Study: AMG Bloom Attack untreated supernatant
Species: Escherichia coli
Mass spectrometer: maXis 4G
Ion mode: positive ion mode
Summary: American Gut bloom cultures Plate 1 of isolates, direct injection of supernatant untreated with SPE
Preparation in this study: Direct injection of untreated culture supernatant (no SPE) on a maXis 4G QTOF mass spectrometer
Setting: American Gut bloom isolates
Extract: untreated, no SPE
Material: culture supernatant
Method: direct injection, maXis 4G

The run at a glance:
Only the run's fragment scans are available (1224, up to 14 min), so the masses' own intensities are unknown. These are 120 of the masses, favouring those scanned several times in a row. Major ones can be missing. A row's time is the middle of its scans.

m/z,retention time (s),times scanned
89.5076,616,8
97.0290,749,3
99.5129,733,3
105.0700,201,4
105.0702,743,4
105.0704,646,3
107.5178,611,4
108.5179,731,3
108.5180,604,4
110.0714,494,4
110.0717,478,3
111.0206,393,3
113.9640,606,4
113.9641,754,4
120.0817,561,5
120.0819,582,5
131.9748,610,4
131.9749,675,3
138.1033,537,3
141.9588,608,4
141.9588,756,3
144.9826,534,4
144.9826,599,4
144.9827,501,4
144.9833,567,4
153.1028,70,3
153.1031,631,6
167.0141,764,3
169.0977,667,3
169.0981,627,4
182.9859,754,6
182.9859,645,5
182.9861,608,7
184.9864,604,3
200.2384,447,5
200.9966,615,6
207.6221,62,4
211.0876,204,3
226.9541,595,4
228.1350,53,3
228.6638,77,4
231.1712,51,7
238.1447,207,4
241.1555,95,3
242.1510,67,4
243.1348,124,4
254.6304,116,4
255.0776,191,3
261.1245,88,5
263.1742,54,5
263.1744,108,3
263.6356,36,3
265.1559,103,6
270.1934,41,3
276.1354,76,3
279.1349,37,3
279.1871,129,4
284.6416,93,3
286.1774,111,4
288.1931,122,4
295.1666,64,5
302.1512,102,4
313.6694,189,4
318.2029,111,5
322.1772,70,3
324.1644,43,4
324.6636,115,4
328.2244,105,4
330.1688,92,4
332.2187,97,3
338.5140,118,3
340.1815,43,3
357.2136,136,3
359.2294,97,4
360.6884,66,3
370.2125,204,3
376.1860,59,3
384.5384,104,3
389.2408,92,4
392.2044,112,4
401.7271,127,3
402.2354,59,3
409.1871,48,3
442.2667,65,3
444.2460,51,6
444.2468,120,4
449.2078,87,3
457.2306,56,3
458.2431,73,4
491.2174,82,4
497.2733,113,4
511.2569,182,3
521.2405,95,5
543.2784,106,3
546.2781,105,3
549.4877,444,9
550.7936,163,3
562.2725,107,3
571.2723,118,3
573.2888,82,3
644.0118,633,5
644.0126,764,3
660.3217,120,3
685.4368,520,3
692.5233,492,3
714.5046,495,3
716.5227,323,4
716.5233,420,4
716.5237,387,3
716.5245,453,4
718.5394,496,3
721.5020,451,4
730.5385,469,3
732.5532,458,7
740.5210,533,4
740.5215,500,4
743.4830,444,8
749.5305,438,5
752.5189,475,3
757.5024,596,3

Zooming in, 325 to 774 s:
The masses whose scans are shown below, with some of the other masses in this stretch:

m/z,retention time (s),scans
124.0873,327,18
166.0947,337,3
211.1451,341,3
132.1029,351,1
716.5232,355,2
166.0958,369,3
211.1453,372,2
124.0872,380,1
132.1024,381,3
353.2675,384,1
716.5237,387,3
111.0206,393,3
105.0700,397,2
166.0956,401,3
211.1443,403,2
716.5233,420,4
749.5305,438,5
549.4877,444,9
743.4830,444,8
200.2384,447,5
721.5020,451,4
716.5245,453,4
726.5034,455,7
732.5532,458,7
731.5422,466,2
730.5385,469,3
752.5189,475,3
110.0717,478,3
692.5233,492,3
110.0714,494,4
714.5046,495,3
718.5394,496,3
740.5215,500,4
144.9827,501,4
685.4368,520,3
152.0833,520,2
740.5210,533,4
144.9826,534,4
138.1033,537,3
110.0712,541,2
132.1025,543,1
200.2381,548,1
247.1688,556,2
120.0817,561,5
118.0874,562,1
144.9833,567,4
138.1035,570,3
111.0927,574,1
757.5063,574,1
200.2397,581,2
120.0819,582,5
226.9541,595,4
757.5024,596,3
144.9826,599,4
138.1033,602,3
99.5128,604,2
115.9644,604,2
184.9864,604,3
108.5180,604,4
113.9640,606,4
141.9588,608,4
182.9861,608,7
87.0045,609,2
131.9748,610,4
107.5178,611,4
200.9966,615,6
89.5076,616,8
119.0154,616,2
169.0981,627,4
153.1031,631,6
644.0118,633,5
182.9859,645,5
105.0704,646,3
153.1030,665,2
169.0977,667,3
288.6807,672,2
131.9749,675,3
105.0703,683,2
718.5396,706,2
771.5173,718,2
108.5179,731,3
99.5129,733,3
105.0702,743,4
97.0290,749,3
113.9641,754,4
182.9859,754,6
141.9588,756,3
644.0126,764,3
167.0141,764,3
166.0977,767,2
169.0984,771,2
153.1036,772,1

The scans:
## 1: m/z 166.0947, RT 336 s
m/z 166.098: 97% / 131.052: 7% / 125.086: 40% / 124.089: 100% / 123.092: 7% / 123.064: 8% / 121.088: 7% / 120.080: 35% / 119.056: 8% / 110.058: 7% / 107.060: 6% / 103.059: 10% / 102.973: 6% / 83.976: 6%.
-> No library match. Formula: undetermined.

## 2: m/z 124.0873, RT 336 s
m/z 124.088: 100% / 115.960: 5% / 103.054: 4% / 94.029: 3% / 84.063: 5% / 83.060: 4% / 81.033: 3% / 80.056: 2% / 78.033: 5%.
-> Ion formula probably C6H10N3+.

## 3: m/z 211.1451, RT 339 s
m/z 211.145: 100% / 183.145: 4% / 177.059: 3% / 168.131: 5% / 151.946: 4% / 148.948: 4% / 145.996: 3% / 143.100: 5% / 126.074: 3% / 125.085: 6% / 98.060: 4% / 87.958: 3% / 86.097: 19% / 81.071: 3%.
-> Ion C11H19N2O2+, likely [M+H]+ of C11H18N2O2; structure open.

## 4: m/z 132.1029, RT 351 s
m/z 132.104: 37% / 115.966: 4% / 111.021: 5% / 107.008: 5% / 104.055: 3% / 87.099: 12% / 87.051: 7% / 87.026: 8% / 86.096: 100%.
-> [M+H]+ of C6H13NO2; a weak lead is Leucine, CC(C)CC(N)C(=O)O or something close to it. Likely class: Carboxylic acids and derivatives. This scan alone may not settle the call.
Fragment ions: 86.096 C5H12N+ (loss of CH2O2) | 132.104 C6H14NO2+ precursor

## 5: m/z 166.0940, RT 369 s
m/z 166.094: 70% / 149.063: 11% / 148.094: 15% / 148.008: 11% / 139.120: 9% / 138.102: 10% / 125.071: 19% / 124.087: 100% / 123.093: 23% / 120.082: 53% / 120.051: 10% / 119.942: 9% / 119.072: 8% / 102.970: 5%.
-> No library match. Formula: undetermined. Neutral losses: C2H6O to 120.051.

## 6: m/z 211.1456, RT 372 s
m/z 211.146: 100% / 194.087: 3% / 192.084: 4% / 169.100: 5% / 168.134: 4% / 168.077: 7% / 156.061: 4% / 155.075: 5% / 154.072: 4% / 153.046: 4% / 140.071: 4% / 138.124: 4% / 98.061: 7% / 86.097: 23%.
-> Ion C11H19N2O2+, likely [M+H]+ of C11H18N2O2; structure open.

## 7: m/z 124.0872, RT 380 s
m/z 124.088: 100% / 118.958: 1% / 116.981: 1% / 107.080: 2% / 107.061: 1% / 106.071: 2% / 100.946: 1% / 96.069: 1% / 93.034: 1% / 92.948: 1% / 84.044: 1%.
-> Ion C6H10N3+, likely [M+H]+ of C6H9N3; structure open.

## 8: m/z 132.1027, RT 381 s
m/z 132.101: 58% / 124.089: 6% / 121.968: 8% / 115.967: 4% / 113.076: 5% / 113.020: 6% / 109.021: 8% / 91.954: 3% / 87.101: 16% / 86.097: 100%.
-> [M+H]+ of C6H13NO2; a weak lead is Leucine, CC(C)CC(N)C(=O)O or something close to it. Likely class: Carboxylic acids and derivatives. This scan alone may not settle the call.
Fragment ions: 86.097 C5H12N+ (loss of CH2O2) | 132.101 C6H14NO2+ precursor

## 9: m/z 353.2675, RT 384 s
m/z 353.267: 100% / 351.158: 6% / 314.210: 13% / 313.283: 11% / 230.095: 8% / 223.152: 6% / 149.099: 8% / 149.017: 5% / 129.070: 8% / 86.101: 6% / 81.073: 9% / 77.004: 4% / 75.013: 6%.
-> Ion formula C19H38NaO4+; adduct and structure open. This ion alone may not settle the call.

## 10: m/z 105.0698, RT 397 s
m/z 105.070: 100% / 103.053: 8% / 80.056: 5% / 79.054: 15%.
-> Ion formula probably C8H9+.
Fragment ions: 79.054 C6H7+ (loss of C2H2) | 105.070 C8H9+ precursor
Structure candidates for C8H10O [M+H-H2O]+, most likely first: 1-Phenylethanol, CC(O)c1ccccc1 (0.24) | 1-ethenylcyclohexa-2,4-dien-1-ol, C=CC1(O)C=CC=CC1 (0.11) | 4-Methylbenzyl alcohol, Cc1ccc(CO)cc1 (0.04) | 3-methylbenzyl alcohol, Cc1cccc(CO)c1 (0.04) | 2-Methylbenzyl alcohol, Cc1ccccc1CO (0.03) | something else (0.54)

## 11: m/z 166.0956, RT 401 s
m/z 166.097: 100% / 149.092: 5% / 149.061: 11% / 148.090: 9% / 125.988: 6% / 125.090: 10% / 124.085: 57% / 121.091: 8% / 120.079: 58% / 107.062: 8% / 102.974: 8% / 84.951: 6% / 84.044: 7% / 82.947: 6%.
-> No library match. Formula: undetermined. Neutral losses: C2H2O to 124.085. Fragments with one fitting formula: 149.092 C5H13N2O3+.

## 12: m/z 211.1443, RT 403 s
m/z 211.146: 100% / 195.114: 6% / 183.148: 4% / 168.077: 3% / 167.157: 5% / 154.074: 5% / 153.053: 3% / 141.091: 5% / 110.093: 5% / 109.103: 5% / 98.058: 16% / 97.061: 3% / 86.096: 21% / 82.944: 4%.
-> Ion C11H19N2O2+, likely [M+H]+ of C11H18N2O2; structure open. Likely class: Carboxylic acids and derivatives.
Fragment ions: 86.096 C5H12N+ | 109.103 C8H13+ | 141.091 C8H13O2+ (loss of C3H6N2) | 154.074 C7H10N2O2+• | 183.148 C10H19N2O+ (loss of CO) | 195.114 C10H15N2O2+ (loss of CH4) | 211.146 C11H19N2O2+ precursor
Structure candidates for C11H18N2O2 [M+H]+, most likely first: Cyclo(proline-leucine), CC(C)CC1NC(=O)C2CCCN2C1=O (0.08) | CCCCC1NC(=O)C2CCCN2C1=O (0.06) | something else (0.86)

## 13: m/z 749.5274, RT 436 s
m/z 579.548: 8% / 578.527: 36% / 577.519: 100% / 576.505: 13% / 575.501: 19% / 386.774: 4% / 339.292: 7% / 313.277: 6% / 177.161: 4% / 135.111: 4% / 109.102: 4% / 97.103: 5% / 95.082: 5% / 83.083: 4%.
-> Ion C40H78O10P+, likely [M+H]+ of C40H77O10P; structure open. Likely class: Glycerophospholipids.
Fragment ions: 109.102 C8H13+ | 339.292 C21H39O3+ | 575.501 C37H67O4+ | 577.519 C37H69O4+

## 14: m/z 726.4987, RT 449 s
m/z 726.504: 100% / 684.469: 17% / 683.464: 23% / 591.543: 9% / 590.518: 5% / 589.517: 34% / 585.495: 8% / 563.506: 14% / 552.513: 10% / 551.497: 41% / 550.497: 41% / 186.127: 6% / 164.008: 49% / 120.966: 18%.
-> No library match. Formula: undetermined.

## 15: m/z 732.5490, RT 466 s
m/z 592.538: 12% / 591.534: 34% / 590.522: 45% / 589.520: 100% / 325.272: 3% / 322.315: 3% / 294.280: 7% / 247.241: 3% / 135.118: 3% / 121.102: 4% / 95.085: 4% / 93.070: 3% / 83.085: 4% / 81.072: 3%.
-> Ion formula probably C40H77NO8P+. What was isolated is the M+2 isotope of that ion.

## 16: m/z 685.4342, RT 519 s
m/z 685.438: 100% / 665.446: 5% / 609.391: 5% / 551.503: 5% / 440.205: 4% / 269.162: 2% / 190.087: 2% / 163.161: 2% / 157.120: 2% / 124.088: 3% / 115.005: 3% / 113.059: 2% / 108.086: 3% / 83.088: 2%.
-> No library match. Formula: undetermined.

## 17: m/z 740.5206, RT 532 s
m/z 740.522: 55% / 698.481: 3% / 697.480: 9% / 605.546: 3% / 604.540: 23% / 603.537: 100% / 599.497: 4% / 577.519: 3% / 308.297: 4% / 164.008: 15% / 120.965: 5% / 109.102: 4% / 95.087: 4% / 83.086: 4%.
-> A weak lead: PE 34:1, C39H76NO8P, [M+Na]+. This ion alone may not settle the call.
Fragment ions: 164.008 C2H8NNaO4P+ | 308.297 C20H38NO+ | 697.480 C37H71NaO8P+ (loss of C2H5N) | 740.522 C39H76NNaO8P+ precursor

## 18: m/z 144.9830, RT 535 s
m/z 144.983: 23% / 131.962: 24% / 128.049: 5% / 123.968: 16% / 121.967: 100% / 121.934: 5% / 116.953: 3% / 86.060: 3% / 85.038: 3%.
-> Reads as inorganic or metal-containing ion.

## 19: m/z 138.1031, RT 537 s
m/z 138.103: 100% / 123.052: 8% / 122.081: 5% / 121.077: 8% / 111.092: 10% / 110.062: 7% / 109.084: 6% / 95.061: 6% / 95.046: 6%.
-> Ion C7H12N3+, likely [M+H]+ of C7H11N3; structure open.

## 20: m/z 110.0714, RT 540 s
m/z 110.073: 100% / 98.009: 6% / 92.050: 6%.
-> Ion C5H8N3+, likely [M+H]+ of C5H7N3; structure open.

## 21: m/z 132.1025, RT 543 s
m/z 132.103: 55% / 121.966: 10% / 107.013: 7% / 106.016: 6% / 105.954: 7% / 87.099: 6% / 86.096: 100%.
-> [M+H]+ of C6H13NO2; a weak lead is Leucine, CC(C)CC(N)C(=O)O or something close to it. Likely class: Carboxylic acids and derivatives. This scan alone may not settle the call.
Fragment ions: 86.096 C5H12N+ (loss of CH2O2) | 132.103 C6H14NO2+ precursor

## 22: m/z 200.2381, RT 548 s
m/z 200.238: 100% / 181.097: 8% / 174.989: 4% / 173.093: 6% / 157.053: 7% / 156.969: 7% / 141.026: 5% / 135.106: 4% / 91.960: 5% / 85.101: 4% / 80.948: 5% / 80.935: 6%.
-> Ion formula probably C13H30N+.

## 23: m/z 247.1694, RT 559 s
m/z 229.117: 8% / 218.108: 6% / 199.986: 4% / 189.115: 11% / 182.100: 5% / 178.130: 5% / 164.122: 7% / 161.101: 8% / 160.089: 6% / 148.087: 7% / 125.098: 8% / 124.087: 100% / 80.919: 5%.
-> Ion formula probably C16H23O2+. Some main peaks are unassigned, so the spectrum may be mixed.

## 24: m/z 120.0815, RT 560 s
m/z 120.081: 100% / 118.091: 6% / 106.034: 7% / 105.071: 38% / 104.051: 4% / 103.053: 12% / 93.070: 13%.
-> Ion formula C8H10N+; adduct and structure open.

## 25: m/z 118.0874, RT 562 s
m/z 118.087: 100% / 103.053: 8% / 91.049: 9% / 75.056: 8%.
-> Ion formula probably C5H12NO2+. This scan alone may not settle the call.

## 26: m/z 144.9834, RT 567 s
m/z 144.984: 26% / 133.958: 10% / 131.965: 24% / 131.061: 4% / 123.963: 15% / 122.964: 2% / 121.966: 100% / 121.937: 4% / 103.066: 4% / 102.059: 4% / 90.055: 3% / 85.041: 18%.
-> Reads as inorganic or metal-containing ion.

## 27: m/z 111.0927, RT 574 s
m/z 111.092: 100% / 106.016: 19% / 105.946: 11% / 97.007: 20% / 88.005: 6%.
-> Ion formula probably C6H11N2+. This scan alone may not settle the call.

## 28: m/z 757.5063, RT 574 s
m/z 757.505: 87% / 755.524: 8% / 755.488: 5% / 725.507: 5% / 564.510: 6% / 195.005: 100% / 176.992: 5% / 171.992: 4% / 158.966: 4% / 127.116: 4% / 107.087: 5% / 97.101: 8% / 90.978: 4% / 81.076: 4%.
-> Ion formula probably C39H75NaO10P+. This scan alone may not settle the call.
Fragment ions: 97.101 C7H13+ | 107.087 C8H11+ | 176.992 C3H7NaO5P+ | 757.505 C39H75NaO10P+ precursor

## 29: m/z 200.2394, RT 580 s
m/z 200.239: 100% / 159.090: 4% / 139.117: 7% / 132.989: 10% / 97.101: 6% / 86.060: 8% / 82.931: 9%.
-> Ion formula C13H30N+; adduct and structure open. This scan alone may not settle the call.

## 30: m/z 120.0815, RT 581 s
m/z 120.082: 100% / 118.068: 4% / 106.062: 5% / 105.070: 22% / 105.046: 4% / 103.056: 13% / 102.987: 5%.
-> Ion formula probably C8H10N+.

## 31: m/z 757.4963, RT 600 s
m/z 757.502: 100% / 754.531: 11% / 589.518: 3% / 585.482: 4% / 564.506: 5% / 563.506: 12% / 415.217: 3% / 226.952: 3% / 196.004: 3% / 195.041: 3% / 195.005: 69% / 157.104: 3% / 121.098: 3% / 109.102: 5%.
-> Ion formula probably C39H75NaO10P+.
Fragment ions: 109.102 C8H13+ | 757.502 C39H75NaO10P+ precursor

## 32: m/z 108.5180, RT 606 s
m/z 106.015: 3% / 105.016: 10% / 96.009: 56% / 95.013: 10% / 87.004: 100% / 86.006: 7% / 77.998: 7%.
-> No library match. Formula: undetermined.

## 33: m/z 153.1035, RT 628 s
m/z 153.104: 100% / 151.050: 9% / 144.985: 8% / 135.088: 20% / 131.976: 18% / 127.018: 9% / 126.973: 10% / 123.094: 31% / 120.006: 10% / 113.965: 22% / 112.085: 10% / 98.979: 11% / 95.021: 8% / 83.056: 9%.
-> Ion formula probably C8H13N2O+. This scan alone may not settle the call.

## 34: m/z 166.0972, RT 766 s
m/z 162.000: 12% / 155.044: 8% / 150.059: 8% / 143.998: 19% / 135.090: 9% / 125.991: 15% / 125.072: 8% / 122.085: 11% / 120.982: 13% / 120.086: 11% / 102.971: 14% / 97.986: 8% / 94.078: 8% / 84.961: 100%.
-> Ion formula probably C8H12N3O+. This scan alone may not settle the call. Some main peaks are unassigned, so the spectrum may be mixed.

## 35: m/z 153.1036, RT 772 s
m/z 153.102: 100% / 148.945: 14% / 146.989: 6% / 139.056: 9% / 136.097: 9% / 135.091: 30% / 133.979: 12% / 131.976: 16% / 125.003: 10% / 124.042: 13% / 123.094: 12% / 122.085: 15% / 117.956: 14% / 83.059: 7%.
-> Ion formula probably C8H13N2O+. This scan alone may not settle the call.

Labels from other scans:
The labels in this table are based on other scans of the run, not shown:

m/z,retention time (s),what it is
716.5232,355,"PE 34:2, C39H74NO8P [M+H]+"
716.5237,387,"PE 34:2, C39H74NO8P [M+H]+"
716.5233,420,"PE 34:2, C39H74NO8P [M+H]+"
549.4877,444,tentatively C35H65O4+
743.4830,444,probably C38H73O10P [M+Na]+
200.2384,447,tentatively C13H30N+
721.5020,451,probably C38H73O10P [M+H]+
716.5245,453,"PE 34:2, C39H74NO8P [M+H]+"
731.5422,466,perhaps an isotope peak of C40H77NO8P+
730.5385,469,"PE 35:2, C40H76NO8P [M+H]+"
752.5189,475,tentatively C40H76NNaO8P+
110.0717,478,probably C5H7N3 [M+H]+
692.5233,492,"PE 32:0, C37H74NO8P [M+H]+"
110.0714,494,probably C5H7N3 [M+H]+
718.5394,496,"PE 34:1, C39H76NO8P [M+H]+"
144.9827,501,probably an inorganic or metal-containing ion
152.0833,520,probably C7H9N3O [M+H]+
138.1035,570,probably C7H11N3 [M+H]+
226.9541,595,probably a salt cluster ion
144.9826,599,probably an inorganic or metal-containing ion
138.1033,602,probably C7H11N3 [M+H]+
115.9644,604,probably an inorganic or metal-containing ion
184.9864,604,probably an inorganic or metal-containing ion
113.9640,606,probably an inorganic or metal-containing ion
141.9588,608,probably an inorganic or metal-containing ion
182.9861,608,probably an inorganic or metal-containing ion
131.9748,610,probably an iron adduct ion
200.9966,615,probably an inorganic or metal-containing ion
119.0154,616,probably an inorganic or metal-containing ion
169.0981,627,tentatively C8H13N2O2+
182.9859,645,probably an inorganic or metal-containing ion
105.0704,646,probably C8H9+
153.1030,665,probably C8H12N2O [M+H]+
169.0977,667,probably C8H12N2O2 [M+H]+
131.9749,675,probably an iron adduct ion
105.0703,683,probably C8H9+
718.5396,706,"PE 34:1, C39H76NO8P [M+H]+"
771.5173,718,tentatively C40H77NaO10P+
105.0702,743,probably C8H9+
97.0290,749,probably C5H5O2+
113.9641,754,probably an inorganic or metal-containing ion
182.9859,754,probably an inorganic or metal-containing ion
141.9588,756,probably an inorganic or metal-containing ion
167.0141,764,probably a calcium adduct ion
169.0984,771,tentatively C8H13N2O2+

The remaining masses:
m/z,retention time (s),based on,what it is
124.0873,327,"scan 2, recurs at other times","tentatively C6H10N3+ (perhaps background, or a peak's tail)"
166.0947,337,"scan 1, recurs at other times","unknown (perhaps background, or a peak's tail)"
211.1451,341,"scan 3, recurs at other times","probably C11H18N2O2 [M+H]+ (perhaps background, or a peak's tail)"
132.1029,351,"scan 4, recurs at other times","tentatively Leucine or an isomer, C6H13NO2 [M+H]+ (perhaps background, or a peak's tail)"
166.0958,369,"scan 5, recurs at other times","unknown (perhaps background, or a peak's tail)"
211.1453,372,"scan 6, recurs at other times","probably C11H18N2O2 [M+H]+ (perhaps background, or a peak's tail)"
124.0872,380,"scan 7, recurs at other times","probably C6H9N3 [M+H]+ (perhaps background, or a peak's tail)"
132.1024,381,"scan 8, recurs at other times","tentatively Leucine or an isomer, C6H13NO2 [M+H]+ (perhaps background, or a peak's tail)"
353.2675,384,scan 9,probably C19H38NaO4+
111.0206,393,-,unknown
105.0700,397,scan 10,tentatively C8H9+
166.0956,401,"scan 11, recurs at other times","unknown (perhaps background, or a peak's tail)"
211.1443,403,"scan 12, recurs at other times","probably C11H18N2O2 [M+H]+ (perhaps background, or a peak's tail)"
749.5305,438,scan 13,probably C40H77O10P [M+H]+
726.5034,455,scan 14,unknown
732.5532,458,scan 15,perhaps an isotope peak of C40H77NO8P+
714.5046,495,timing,probably [M+Na]+ of the molecule that gives 692.5233 (PE 32:0)
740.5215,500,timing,probably [M+Na]+ of the molecule that gives 718.5394 (PE 34:1)
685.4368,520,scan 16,unknown
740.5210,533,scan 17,"tentatively PE 34:1, C39H76NO8P [M+Na]+"
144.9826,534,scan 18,probably an inorganic or metal-containing ion
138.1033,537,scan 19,probably C7H11N3 [M+H]+
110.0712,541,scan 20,probably C5H7N3 [M+H]+
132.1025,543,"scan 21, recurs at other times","tentatively Leucine or an isomer, C6H13NO2 [M+H]+ (perhaps background, or a peak's tail)"
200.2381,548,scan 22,tentatively C13H30N+
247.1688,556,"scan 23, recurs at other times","tentatively C16H23O2+ (the spectrum may be mixed) (perhaps background, or a peak's tail)"
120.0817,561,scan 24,probably C8H10N+
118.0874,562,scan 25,tentatively C5H12NO2+
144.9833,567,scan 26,probably an inorganic or metal-containing ion
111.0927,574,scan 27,tentatively C6H11N2+
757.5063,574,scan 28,tentatively C39H75NaO10P+
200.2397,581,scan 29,probably C13H30N+
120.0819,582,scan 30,tentatively C8H10N+
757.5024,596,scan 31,tentatively C39H75NaO10P+
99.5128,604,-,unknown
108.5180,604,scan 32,unknown
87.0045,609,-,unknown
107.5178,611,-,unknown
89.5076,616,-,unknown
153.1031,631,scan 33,tentatively C8H13N2O+
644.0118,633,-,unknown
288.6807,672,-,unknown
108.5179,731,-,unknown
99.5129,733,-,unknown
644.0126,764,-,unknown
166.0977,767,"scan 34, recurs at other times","tentatively C8H12N3O+ (the spectrum may be mixed) (perhaps background, or a peak's tail)"
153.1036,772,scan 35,tentatively C8H13N2O+

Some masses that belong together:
- At 492 s, 2 masses probably come from one molecule, PE 32:0 (C37H74NO8P): 692.5233 [M+H]+ and 714.5046 [M+Na]+.
- At 496 s, 2 masses probably come from one molecule, PE 34:1 (C39H76NO8P): 718.5394 [M+H]+ and 740.5215 [M+Na]+.